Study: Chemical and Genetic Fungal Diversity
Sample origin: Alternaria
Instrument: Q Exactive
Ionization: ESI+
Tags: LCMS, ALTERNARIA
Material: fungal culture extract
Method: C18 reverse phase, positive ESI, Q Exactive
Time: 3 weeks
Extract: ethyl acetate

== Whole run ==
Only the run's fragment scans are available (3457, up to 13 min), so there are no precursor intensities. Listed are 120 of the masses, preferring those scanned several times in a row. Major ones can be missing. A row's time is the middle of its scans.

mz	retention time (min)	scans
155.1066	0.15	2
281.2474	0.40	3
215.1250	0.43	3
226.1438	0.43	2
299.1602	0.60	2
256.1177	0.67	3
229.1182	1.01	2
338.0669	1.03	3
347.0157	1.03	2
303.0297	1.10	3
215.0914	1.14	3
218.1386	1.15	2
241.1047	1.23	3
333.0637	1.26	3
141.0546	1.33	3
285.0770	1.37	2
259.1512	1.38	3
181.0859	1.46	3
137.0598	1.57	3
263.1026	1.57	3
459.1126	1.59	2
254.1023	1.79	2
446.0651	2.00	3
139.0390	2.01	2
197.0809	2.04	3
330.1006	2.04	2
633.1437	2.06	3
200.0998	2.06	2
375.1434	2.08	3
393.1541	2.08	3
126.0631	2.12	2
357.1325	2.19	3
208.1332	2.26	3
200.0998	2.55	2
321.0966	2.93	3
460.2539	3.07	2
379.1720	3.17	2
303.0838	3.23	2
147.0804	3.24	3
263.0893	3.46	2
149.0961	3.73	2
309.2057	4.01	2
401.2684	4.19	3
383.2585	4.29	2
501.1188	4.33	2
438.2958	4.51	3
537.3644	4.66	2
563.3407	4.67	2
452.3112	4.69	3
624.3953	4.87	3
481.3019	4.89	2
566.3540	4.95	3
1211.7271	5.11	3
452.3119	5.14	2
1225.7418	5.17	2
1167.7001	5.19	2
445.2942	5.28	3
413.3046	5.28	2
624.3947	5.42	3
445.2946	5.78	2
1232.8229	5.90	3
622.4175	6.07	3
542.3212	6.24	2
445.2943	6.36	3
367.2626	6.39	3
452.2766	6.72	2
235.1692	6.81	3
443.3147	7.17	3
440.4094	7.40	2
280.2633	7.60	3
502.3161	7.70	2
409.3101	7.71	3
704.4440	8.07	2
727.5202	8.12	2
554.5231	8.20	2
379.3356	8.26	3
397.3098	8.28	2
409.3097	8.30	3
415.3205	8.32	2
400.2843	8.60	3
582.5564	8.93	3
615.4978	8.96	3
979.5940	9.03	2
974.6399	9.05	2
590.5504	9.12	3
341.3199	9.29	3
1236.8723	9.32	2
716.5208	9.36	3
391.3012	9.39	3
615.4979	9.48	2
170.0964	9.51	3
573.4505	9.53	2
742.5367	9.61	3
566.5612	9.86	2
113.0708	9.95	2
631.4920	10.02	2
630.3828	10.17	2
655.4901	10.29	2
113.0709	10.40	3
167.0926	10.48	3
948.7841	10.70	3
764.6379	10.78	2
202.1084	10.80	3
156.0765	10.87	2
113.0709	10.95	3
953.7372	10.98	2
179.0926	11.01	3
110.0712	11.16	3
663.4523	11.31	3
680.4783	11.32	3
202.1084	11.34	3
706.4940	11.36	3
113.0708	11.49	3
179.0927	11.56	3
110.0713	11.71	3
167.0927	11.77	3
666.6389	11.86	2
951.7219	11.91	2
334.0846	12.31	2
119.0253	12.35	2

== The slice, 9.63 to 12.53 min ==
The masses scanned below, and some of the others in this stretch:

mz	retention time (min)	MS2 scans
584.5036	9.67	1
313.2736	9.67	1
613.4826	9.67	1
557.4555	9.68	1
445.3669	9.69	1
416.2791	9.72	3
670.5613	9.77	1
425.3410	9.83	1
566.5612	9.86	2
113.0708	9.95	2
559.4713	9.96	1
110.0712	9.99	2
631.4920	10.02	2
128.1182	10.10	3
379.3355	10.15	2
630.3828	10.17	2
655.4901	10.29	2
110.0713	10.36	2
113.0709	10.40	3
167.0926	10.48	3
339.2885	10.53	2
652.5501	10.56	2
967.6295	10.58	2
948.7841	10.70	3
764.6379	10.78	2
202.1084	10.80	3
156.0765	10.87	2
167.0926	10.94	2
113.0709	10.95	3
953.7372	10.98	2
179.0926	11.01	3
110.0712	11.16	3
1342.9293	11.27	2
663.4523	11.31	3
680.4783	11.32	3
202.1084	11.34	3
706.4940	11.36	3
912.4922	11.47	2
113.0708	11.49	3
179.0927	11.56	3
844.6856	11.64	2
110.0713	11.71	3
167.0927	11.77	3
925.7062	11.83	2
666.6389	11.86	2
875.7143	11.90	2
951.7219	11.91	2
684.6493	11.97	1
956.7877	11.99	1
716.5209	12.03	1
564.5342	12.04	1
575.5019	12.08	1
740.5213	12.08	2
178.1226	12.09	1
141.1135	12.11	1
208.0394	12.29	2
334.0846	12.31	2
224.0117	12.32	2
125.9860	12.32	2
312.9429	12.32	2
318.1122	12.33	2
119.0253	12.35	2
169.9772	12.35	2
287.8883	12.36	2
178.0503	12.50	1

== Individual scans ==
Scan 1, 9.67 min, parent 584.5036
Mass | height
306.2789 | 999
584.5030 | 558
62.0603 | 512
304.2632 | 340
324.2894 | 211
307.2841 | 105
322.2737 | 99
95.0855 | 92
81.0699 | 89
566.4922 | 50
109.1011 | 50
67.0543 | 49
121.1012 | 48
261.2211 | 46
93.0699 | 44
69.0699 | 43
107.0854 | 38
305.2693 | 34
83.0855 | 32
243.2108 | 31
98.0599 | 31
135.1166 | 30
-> Likely formula C38H65NO3 ([M+H]+, ion C38H66NO3+).
Peaks: 62.0603 = C2H8NO+; 67.0543 = C5H7+; 69.0699 = C5H9+; 81.0699 = C6H9+; 93.0699 = C7H9+; 95.0855 = C7H11+; 109.1011 = C8H13+; 121.1012 = C9H13+; 261.2211 = C18H29O+; 304.2632 = C20H34NO+; 306.2789 = C20H36NO+; 322.2737 = C20H36NO2+; 324.2894 = C20H38NO2+; 566.4922 = C38H64NO2+ (loss of H2O); 584.5030 = C38H66NO3+ precursor
Chance of each structure for C38H65NO3 [M+H]+: CCC=CCC=CCC=CCCCCCCCC(=O)OCCNC(=O)CCCCCCCC=CCC=CCCCCC (in silico), p=10%; CCC=CCC=CCC=CCCCCCCCC(=O)N(CCO)C(=O)CCCCCCCC=CCC=CCCCCC (in silico), p=5%; other, p=85%

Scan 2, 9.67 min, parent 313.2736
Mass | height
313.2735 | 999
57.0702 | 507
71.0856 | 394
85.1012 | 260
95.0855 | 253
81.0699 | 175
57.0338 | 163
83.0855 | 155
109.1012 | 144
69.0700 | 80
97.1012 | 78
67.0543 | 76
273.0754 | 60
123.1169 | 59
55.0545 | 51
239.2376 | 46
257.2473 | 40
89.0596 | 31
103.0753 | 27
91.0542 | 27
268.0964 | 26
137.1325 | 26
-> Ion formula C19H37O3+; adduct and structure open. Class: Glycerolipids.
Peaks: 55.0545 = C4H7+; 57.0338 = C3H5O+; 57.0702 = C4H9+; 67.0543 = C5H7+; 69.0700 = C5H9+; 71.0856 = C5H11+; 81.0699 = C6H9+; 83.0855 = C6H11+; 85.1012 = C6H13+; 91.0542 = C7H7+; 95.0855 = C7H11+; 97.1012 = C7H13+; 103.0753 = C5H11O2+; 109.1012 = C8H13+; 123.1169 = C9H15+; 137.1325 = C10H17+; 239.2376 = C16H31O+ (loss of C3H6O2); 257.2473 = C16H33O2+ (loss of C3H4O); 313.2735 = C19H37O3+ precursor

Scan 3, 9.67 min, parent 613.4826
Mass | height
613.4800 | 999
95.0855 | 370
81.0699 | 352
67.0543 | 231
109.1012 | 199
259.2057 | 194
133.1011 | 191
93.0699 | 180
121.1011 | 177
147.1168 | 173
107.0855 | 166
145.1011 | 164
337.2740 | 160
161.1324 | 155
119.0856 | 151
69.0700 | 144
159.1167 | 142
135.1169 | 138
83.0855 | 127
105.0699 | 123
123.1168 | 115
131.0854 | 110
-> Likely formula C39H64O5 ([M+H]+, ion C39H65O5+). Class: Glycerolipids.
Peaks: 67.0543 = C5H7+; 69.0700 = C5H9+; 81.0699 = C6H9+; 83.0855 = C6H11+; 93.0699 = C7H9+; 95.0855 = C7H11+; 105.0699 = C8H9+; 107.0855 = C8H11+; 109.1012 = C8H13+; 119.0856 = C9H11+; 121.1011 = C9H13+; 123.1168 = C9H15+; 131.0854 = C10H11+; 133.1011 = C10H13+; 135.1169 = C10H15+; 145.1011 = C11H13+; 147.1168 = C11H15+; 159.1167 = C12H15+; 161.1324 = C12H17+; 259.2057 = C18H27O+; 337.2740 = C21H37O3+; 613.4800 = C39H65O5+ precursor

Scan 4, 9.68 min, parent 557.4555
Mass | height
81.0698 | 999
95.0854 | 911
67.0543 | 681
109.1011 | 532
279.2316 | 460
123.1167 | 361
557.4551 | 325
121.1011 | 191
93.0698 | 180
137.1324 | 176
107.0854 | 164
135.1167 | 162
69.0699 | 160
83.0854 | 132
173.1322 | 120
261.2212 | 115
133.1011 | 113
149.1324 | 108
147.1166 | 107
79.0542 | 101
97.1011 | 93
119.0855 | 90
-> Ion formula C36H61O4+; adduct and structure open. Class: Fatty Acyls.
Peaks: 67.0543 = C5H7+; 69.0699 = C5H9+; 79.0542 = C6H7+; 81.0698 = C6H9+; 83.0854 = C6H11+; 93.0698 = C7H9+; 95.0854 = C7H11+; 97.1011 = C7H13+; 107.0854 = C8H11+; 109.1011 = C8H13+; 119.0855 = C9H11+; 121.1011 = C9H13+; 123.1167 = C9H15+; 133.1011 = C10H13+; 135.1167 = C10H15+; 137.1324 = C10H17+; 147.1166 = C11H15+; 149.1324 = C11H17+; 173.1322 = C13H17+; 261.2212 = C18H29O+; 279.2316 = C18H31O2+; 557.4551 = C36H61O4+ precursor

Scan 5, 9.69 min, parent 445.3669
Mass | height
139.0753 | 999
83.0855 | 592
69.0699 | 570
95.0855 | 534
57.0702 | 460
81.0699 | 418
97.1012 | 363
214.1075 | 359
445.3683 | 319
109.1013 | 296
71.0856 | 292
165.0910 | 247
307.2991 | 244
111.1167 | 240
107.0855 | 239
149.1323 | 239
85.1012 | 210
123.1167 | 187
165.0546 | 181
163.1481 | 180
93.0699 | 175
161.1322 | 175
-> Ion formula C29H49O3+; adduct and structure open.
Peaks: 57.0702 = C4H9+; 69.0699 = C5H9+; 71.0856 = C5H11+; 81.0699 = C6H9+; 83.0855 = C6H11+; 85.1012 = C6H13+; 93.0699 = C7H9+; 95.0855 = C7H11+; 97.1012 = C7H13+; 107.0855 = C8H11+; 109.1013 = C8H13+; 111.1167 = C8H15+; 123.1167 = C9H15+; 139.0753 = C8H11O2+; 149.1323 = C11H17+; 161.1322 = C12H17+; 163.1481 = C12H19+; 165.0546 = C9H9O3+; 165.0910 = C10H13O2+; 307.2991 = C21H39O+; 445.3683 = C29H49O3+ precursor

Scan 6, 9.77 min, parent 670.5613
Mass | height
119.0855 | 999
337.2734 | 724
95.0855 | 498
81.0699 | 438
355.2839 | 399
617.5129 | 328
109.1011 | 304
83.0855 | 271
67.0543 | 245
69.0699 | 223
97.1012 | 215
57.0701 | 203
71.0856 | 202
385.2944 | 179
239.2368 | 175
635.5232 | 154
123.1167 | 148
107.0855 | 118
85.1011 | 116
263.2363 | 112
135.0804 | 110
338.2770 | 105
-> Ion formula C39H76NO7+; adduct and structure open.
Peaks: 57.0701 = C4H9+; 67.0543 = C5H7+; 69.0699 = C5H9+; 71.0856 = C5H11+; 81.0699 = C6H9+; 83.0855 = C6H11+; 85.1011 = C6H13+; 95.0855 = C7H11+; 97.1012 = C7H13+; 107.0855 = C8H11+; 109.1011 = C8H13+; 119.0855 = C9H11+; 123.1167 = C9H15+; 135.0804 = C9H11O+; 239.2368 = C16H31O+; 263.2363 = C18H31O+; 337.2734 = C21H37O3+; 355.2839 = C21H39O4+; 385.2944 = C22H41O5+; 617.5129 = C39H69O5+ (loss of 2 H2O + NH3); 635.5232 = C39H71O6+ (loss of H2O + NH3)

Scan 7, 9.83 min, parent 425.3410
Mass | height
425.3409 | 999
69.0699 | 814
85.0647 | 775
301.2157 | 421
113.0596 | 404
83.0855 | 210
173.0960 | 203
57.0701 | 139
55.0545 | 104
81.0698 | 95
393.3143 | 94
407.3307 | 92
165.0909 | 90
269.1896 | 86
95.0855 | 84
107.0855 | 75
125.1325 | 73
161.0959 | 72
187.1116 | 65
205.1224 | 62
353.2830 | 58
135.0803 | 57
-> Likely formula C29H44O2 ([M+H]+, ion C29H45O2+). Class: Steroids and steroid derivatives.
Peaks: 55.0545 = C4H7+; 57.0701 = C4H9+; 69.0699 = C5H9+; 81.0698 = C6H9+; 83.0855 = C6H11+; 85.0647 = C5H9O+; 95.0855 = C7H11+; 107.0855 = C8H11+; 113.0596 = C6H9O2+; 125.1325 = C9H17+; 135.0803 = C9H11O+; 161.0959 = C11H13O+; 165.0909 = C10H13O2+; 173.0960 = C12H13O+; 187.1116 = C13H15O+; 205.1224 = C13H17O2+; 269.1896 = C19H25O+; 301.2157 = C20H29O2+; 353.2830 = C25H37O+ (loss of C4H8O); 393.3143 = C28H41O+ (loss of CH4O); 407.3307 = C29H43O+ (loss of H2O); 425.3409 = C29H45O2+ precursor

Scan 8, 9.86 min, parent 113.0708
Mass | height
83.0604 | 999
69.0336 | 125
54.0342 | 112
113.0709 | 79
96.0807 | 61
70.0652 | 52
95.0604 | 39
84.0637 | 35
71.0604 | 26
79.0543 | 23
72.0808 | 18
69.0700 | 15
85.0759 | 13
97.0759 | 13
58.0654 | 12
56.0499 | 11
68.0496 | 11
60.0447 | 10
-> Likely formula C5H8N2O ([M+H]+, ion C5H9N2O+).
Peaks: 54.0342 = C3H4N+ (loss of C2H5NO); 69.0336 = C4H5O+ (loss of CH4N2); 70.0652 = C4H8N+ (loss of HNCO); 83.0604 = C4H7N2+ (loss of CH2O); 113.0709 = C5H9N2O+ precursor
Chance of each structure for C5H8N2O [M+H]+: 2H-pyrimidin-1-ylmethanol, OCN1C=CC=NC1, p=28%; other, p=72%

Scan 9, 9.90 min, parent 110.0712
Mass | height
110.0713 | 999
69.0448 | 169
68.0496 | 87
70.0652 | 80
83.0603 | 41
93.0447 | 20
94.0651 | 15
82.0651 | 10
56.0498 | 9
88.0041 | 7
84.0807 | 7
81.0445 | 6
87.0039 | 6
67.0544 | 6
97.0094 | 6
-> Ion formula C5H8N3+; adduct and structure open.
Peaks: 56.0498 = C3H6N+ (loss of C2H2N2); 68.0496 = C4H6N+ (loss of CH2N2); 69.0448 = C3H5N2+ (loss of C2H3N); 70.0652 = C4H8N+ (loss of CN2); 83.0603 = C4H7N2+ (loss of HCN); 93.0447 = C5H5N2+ (loss of NH3); 110.0713 = C5H8N3+ precursor

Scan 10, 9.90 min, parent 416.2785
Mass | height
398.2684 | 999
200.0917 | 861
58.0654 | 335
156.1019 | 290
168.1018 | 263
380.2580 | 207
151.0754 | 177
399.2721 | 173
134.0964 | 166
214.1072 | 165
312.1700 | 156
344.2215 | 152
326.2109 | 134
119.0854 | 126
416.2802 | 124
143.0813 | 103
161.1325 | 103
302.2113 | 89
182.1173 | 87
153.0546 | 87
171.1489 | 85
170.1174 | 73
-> Likely formula C25H37NO4 ([M+H]+, ion C25H38NO4+).
Peaks: 58.0654 = C3H8N+; 119.0854 = C9H11+; 134.0964 = C9H12N+; 151.0754 = C9H11O2+; 153.0546 = C8H9O3+; 156.1019 = C8H14NO2+; 161.1325 = C12H17+; 168.1018 = C9H14NO2+; 170.1174 = C9H16NO2+; 182.1173 = C10H16NO2+; 200.0917 = C9H14NO4+; 214.1072 = C10H16NO4+; 302.2113 = C19H28NO2+; 326.2109 = C21H28NO2+ (loss of C4H10O2); 344.2215 = C21H30NO3+ (loss of C4H8O); 380.2580 = C25H34NO2+ (loss of 2 H2O); 398.2684 = C25H36NO3+ (loss of H2O); 416.2802 = C25H38NO4+ precursor
Chance of each structure for C25H37NO4 [M+H]+: CC1CC(C)C2C(C=CC(C3(C)OC3C)C2C(=O)C2=C(O)C(C(C)C)N(C)C2=O)C1, p=27%; other, p=73%

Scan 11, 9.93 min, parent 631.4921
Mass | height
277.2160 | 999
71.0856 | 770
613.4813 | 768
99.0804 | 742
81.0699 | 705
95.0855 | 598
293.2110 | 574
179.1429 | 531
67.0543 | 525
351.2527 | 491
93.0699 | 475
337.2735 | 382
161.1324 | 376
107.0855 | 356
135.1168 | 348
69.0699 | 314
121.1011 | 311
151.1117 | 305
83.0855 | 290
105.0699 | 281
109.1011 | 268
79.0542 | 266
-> Ion formula C39H67O6+; adduct and structure open. Class: Glycerolipids.
Peaks: 67.0543 = C5H7+; 69.0699 = C5H9+; 71.0856 = C5H11+; 79.0542 = C6H7+; 81.0699 = C6H9+; 83.0855 = C6H11+; 93.0699 = C7H9+; 95.0855 = C7H11+; 99.0804 = C6H11O+; 105.0699 = C8H9+; 107.0855 = C8H11+; 109.1011 = C8H13+; 121.1011 = C9H13+; 135.1168 = C10H15+; 151.1117 = C10H15O+; 161.1324 = C12H17+; 179.1429 = C12H19O+; 277.2160 = C18H29O2+; 293.2110 = C18H29O3+; 337.2735 = C21H37O3+; 351.2527 = C21H35O4+; 613.4813 = C39H65O5+ (loss of H2O)

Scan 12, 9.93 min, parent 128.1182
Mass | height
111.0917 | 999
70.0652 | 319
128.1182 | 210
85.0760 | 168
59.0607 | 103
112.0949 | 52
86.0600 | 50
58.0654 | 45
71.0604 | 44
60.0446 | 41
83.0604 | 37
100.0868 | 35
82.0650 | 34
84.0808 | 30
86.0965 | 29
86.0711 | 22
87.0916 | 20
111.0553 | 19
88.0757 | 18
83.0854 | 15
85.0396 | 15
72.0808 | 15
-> Ion formula C6H14N3+; adduct and structure open.
Peaks: 58.0654 = C3H8N+ (loss of C3H6N2); 59.0607 = C2H7N2+ (loss of C4H7N); 70.0652 = C4H8N+ (loss of C2H6N2); 71.0604 = C3H7N2+ (loss of C3H7N); 85.0760 = C4H9N2+ (loss of C2H5N); 111.0917 = C6H11N2+ (loss of NH3); 128.1182 = C6H14N3+ precursor
Chance of each structure for C6H13N3 [M+H]+: 2-(2-methyl-4,5-dihydroimidazol-1-yl)ethanamine, CC1=NCCN1CCN, p=10%; other, p=90%

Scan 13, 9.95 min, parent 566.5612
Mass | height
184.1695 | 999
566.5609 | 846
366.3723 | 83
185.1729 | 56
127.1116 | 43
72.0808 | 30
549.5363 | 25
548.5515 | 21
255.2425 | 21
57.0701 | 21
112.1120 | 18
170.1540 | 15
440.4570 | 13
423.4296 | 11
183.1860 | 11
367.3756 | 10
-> Likely formula C35H71N3O2 ([M+H]+, ion C35H72N3O2+). Class: Fatty Acyls.
Peaks: 127.1116 = C8H15O+; 184.1695 = C11H22NO+; 366.3723 = C24H48NO+; 566.5609 = C35H72N3O2+ precursor
Chance of each structure for C35H71N3O2 [M+H]+: CCCCCCCCCCCCCCCCCCCC(=O)NCCCCNCCCNC(=O)CCCCCCC (in silico), p=14%; other, p=86%

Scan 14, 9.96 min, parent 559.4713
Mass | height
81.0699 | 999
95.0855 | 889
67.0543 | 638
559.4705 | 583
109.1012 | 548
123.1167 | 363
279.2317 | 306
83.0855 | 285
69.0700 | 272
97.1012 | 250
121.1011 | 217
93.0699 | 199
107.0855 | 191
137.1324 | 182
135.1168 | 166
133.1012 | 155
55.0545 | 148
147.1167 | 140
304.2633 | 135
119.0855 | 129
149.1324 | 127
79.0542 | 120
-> Best ion formula, uncertain: C36H63O4+.
Peaks: 55.0545 = C4H7+; 67.0543 = C5H7+; 69.0700 = C5H9+; 79.0542 = C6H7+; 81.0699 = C6H9+; 83.0855 = C6H11+; 93.0699 = C7H9+; 95.0855 = C7H11+; 97.1012 = C7H13+; 107.0855 = C8H11+; 109.1012 = C8H13+; 119.0855 = C9H11+; 121.1011 = C9H13+; 123.1167 = C9H15+; 133.1012 = C10H13+; 135.1168 = C10H15+; 137.1324 = C10H17+; 147.1167 = C11H15+; 149.1324 = C11H17+; 279.2317 = C18H31O2+; 559.4705 = C36H63O4+ precursor

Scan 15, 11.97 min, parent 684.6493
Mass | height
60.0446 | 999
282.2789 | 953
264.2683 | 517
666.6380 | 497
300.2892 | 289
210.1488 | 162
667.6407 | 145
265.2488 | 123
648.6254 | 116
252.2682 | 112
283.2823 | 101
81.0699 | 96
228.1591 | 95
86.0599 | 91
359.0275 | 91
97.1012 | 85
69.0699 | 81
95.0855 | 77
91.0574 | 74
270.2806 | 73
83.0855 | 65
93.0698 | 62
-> Likely formula C42H85NO5 ([M+H]+, ion C42H86NO5+). Class: Sphingolipids.
Peaks: 60.0446 = C2H6NO+; 69.0699 = C5H9+; 81.0699 = C6H9+; 83.0855 = C6H11+; 86.0599 = C4H8NO+; 93.0698 = C7H9+; 95.0855 = C7H11+; 97.1012 = C7H13+; 210.1488 = C12H20NO2+; 228.1591 = C12H22NO3+; 252.2682 = C17H34N+; 264.2683 = C18H34N+; 282.2789 = C18H36NO+; 300.2892 = C18H38NO2+; 666.6380 = C42H84NO4+ (loss of H2O)

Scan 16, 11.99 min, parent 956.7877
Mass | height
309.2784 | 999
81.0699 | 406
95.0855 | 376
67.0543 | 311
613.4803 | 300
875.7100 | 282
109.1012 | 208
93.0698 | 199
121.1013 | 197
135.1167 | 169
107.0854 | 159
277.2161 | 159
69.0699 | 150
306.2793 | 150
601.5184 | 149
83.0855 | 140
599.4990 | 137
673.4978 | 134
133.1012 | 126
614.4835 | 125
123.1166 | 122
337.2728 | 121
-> Ion formula C57H107NNaO8+; adduct and structure open. This ion alone may not settle the call.
Peaks: 67.0543 = C5H7+; 69.0699 = C5H9+; 81.0699 = C6H9+; 83.0855 = C6H11+; 93.0698 = C7H9+; 95.0855 = C7H11+; 107.0854 = C8H11+; 109.1012 = C8H13+; 121.1013 = C9H13+; 123.1166 = C9H15+; 133.1012 = C10H13+; 135.1167 = C10H15+; 277.2161 = C18H29O2+; 306.2793 = C20H36NO+; 309.2784 = C20H37O2+; 337.2728 = C21H37O3+; 599.4990 = C37H68NaO4+; 613.4803 = C37H66NaO5+

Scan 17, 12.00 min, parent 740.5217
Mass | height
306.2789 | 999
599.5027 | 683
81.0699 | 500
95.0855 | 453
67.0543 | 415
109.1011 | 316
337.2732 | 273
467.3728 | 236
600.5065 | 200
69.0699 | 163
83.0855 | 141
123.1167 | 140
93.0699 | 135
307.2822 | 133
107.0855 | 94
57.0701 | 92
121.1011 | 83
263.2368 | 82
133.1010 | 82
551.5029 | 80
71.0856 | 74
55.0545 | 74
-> [M+H]+ of PE 36:4, C41H74NO8P (rule-based lipid annotation).
Peaks: 55.0545 = C4H7+; 57.0701 = C4H9+; 67.0543 = C5H7+; 69.0699 = C5H9+; 71.0856 = C5H11+; 81.0699 = C6H9+; 83.0855 = C6H11+; 93.0699 = C7H9+; 95.0855 = C7H11+; 107.0855 = C8H11+; 109.1011 = C8H13+; 121.1011 = C9H13+; 123.1167 = C9H15+; 133.1010 = C10H13+; 263.2368 = C18H31O+; 306.2789 = C20H36NO+; 337.2732 = C21H37O3+; 467.3728 = C28H51O5+; 551.5029 = C35H67O4+; 599.5027 = C39H67O4+

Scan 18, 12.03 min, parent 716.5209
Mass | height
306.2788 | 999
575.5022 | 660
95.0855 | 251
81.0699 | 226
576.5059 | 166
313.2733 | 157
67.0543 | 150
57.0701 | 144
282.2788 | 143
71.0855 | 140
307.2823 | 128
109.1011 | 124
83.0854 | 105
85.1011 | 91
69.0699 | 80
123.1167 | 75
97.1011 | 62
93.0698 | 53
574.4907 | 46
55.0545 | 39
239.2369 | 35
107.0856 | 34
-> PE 34:2, C39H74NO8P, [M+H]+; phosphatidylethanolamine by its class-specific fragments. Sum composition; the individual chains are not resolved.
Peaks: 57.0701 = C4H9+; 67.0543 = C5H7+; 69.0699 = C5H9+; 71.0855 = C5H11+; 81.0699 = C6H9+; 83.0854 = C6H11+; 85.1011 = C6H13+; 93.0698 = C7H9+; 95.0855 = C7H11+; 97.1011 = C7H13+; 109.1011 = C8H13+; 123.1167 = C9H15+; 282.2788 = C18H36NO+; 306.2788 = C20H36NO+; 313.2733 = C19H37O3+; 575.5022 = C37H67O4+

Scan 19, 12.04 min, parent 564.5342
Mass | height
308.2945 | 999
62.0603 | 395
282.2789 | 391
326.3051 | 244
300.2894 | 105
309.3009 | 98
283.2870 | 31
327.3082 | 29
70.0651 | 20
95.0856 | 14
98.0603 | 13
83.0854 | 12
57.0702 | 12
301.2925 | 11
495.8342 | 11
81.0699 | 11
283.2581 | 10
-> Likely formula C36H69NO3 ([M+H]+, ion C36H70NO3+). Class: Fatty Acyls.
Peaks: 62.0603 = C2H8NO+; 282.2789 = C18H36NO+; 300.2894 = C18H38NO2+; 308.2945 = C20H38NO+; 326.3051 = C20H40NO2+
Chance of each structure for C36H69NO3 [M+H]+: N-hexadecanoyl-N-(2-hydroxyethyl)octadec-9-enamide, CCCCCCCCC=CCCCCCCCC(=O)N(CCO)C(=O)CCCCCCCCCCCCCCC, p=19%; CCCCCCCCC=CCCCCCCCC(=O)NCCOC(=O)CCCCCCCCCCCCCCC (in silico), p=10%; CCCCCCCCC=CCCCCCCCC(=O)OCCNC(=O)CCCCCCCCCCCCCCC (in silico), p=7%; other, p=64%

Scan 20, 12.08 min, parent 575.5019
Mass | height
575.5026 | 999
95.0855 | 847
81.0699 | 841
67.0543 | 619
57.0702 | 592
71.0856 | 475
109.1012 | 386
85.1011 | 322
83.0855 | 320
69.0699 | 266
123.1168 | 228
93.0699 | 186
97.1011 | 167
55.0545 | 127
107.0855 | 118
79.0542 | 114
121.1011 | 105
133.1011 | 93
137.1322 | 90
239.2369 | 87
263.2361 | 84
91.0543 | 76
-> Ion formula C37H67O4+; adduct and structure open. Class: Glycerolipids.
Peaks: 55.0545 = C4H7+; 57.0702 = C4H9+; 67.0543 = C5H7+; 69.0699 = C5H9+; 71.0856 = C5H11+; 79.0542 = C6H7+; 81.0699 = C6H9+; 83.0855 = C6H11+; 85.1011 = C6H13+; 91.0543 = C7H7+; 93.0699 = C7H9+; 95.0855 = C7H11+; 97.1011 = C7H13+; 107.0855 = C8H11+; 109.1012 = C8H13+; 121.1011 = C9H13+; 123.1168 = C9H15+; 133.1011 = C10H13+; 137.1322 = C10H17+; 239.2369 = C16H31O+; 263.2361 = C18H31O+; 575.5026 = C37H67O4+ precursor

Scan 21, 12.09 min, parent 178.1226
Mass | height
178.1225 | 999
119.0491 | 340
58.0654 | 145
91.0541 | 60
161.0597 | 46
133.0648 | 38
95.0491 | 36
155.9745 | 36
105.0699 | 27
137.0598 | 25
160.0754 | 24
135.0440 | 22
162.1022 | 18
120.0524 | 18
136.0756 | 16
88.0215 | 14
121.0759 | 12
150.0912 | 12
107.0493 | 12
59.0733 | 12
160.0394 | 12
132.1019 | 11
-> Ion formula C11H16NO+; adduct and structure open.
Peaks: 58.0654 = C3H8N+; 91.0541 = C7H7+ (loss of C4H9NO); 95.0491 = C6H7O+ (loss of C5H9N); 105.0699 = C8H9+ (loss of C3H7NO); 119.0491 = C8H7O+ (loss of C3H9N); 133.0648 = C9H9O+ (loss of C2H7N); 136.0756 = C8H10NO+ (loss of C3H6); 178.1225 = C11H16NO+ precursor
Chance of each structure for C11H16NO [M]+: (3-formylphenyl)methyl-trimethylazanium, C[N+](C)(C)Cc1cccc(C=O)c1, p=19%; (2-formylphenyl)methyl-trimethylazanium, C[N+](C)(C)Cc1ccccc1C=O, p=19%; trimethyl(phenacyl)azanium, C[N+](C)(C)CC(=O)c1ccccc1, p=16%; (4-formylphenyl)methyl-trimethylazanium, C[N+](C)(C)Cc1ccc(C=O)cc1, p=4%; other, p=42%

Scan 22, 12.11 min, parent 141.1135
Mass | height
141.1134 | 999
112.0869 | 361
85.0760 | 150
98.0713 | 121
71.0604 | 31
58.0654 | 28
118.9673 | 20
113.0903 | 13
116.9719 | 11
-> Methenamine, C6H12N4, [M+H]+, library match (level 2). SMILES C1N2CN3CN1CN(C2)C3. (Triazinanes).
Peaks: 58.0654 = C3H8N+ (loss of C3H5N3); 71.0604 = C3H7N2+ (loss of C3H6N2); 85.0760 = C4H9N2+ (loss of C2H4N2); 98.0713 = C4H8N3+ (loss of C2H5N); 112.0869 = C5H10N3+ (loss of CH3N); 141.1134 = C6H13N4+ precursor

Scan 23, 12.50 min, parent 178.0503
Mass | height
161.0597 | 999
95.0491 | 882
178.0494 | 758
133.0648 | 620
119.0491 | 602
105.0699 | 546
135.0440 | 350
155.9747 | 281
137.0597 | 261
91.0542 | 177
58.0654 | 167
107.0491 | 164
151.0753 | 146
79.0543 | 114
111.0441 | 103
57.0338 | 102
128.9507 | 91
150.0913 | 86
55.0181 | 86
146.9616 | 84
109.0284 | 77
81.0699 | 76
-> Best ion formula, uncertain: C9H8NO3+. The call may need more than this one scan.

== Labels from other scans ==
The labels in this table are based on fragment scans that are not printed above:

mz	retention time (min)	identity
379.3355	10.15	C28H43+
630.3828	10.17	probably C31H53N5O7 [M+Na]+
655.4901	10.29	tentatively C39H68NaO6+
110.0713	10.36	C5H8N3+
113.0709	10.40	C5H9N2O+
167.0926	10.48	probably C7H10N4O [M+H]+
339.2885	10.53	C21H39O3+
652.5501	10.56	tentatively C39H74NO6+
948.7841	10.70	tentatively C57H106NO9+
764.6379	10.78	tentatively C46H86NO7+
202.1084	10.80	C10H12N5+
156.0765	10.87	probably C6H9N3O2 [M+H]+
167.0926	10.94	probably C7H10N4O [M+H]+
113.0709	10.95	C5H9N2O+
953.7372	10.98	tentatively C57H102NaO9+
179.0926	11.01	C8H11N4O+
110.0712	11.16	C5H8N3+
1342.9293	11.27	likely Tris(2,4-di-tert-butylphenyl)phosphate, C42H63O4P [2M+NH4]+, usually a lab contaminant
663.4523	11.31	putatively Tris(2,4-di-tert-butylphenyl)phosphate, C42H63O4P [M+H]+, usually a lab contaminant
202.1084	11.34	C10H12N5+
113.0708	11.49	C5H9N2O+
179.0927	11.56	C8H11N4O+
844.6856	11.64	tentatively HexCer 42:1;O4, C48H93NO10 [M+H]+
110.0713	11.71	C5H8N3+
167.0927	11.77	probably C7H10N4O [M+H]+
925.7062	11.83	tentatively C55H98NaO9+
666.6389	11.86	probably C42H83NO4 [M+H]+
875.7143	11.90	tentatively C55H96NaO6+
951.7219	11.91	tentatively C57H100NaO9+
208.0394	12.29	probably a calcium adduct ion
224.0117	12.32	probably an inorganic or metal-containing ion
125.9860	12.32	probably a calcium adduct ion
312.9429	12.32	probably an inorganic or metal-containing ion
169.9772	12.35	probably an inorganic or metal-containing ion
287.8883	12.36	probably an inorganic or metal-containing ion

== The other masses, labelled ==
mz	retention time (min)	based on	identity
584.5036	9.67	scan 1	probably C38H65NO3 [M+H]+
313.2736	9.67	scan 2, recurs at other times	C19H37O3+ (perhaps background, or a peak's tail)
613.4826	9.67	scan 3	probably C39H64O5 [M+H]+
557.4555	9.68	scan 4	C36H61O4+
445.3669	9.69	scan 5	C29H49O3+
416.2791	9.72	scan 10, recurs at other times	probably C25H37NO4 [M+H]+ (perhaps background, or a peak's tail)
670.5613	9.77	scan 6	C39H76NO7+
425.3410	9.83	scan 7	probably C29H44O2 [M+H]+
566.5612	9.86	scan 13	probably C35H71N3O2 [M+H]+
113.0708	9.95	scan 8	probably C5H8N2O [M+H]+
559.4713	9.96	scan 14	tentatively C36H63O4+
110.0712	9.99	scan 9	C5H8N3+
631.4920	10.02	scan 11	C39H67O6+
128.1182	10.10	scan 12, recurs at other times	C6H14N3+ (perhaps background, or a peak's tail)
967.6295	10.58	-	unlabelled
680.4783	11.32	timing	probably [M+NH4]+ of the molecule that gives 663.4523 (putatively Tris(2,4-di-tert-butylphenyl)phosphate), usually a lab contaminant
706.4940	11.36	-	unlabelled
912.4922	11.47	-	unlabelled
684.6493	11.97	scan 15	probably C42H85NO5 [M+H]+
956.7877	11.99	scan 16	probably C57H107NNaO8+
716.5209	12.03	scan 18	PE 34:2, C39H74NO8P [M+H]+
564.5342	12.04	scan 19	probably C36H69NO3 [M+H]+
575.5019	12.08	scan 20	C37H67O4+
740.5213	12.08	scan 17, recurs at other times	PE 36:4, C41H74NO8P [M+H]+ (perhaps background, or a peak's tail)
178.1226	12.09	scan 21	C11H16NO+
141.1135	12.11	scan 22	putatively Methenamine, C6H12N4 [M+H]+, usually a lab contaminant
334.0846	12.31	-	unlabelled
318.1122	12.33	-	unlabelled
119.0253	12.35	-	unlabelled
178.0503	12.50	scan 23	tentatively C9H8NO3+

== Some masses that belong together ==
- At 11.31 min, 2 masses probably come from one molecule, putatively Tris(2,4-di-tert-butylphenyl)phosphate (C42H63O4P), usually a lab contaminant: 663.4523 [M+H]+ and 680.4783 [M+NH4]+.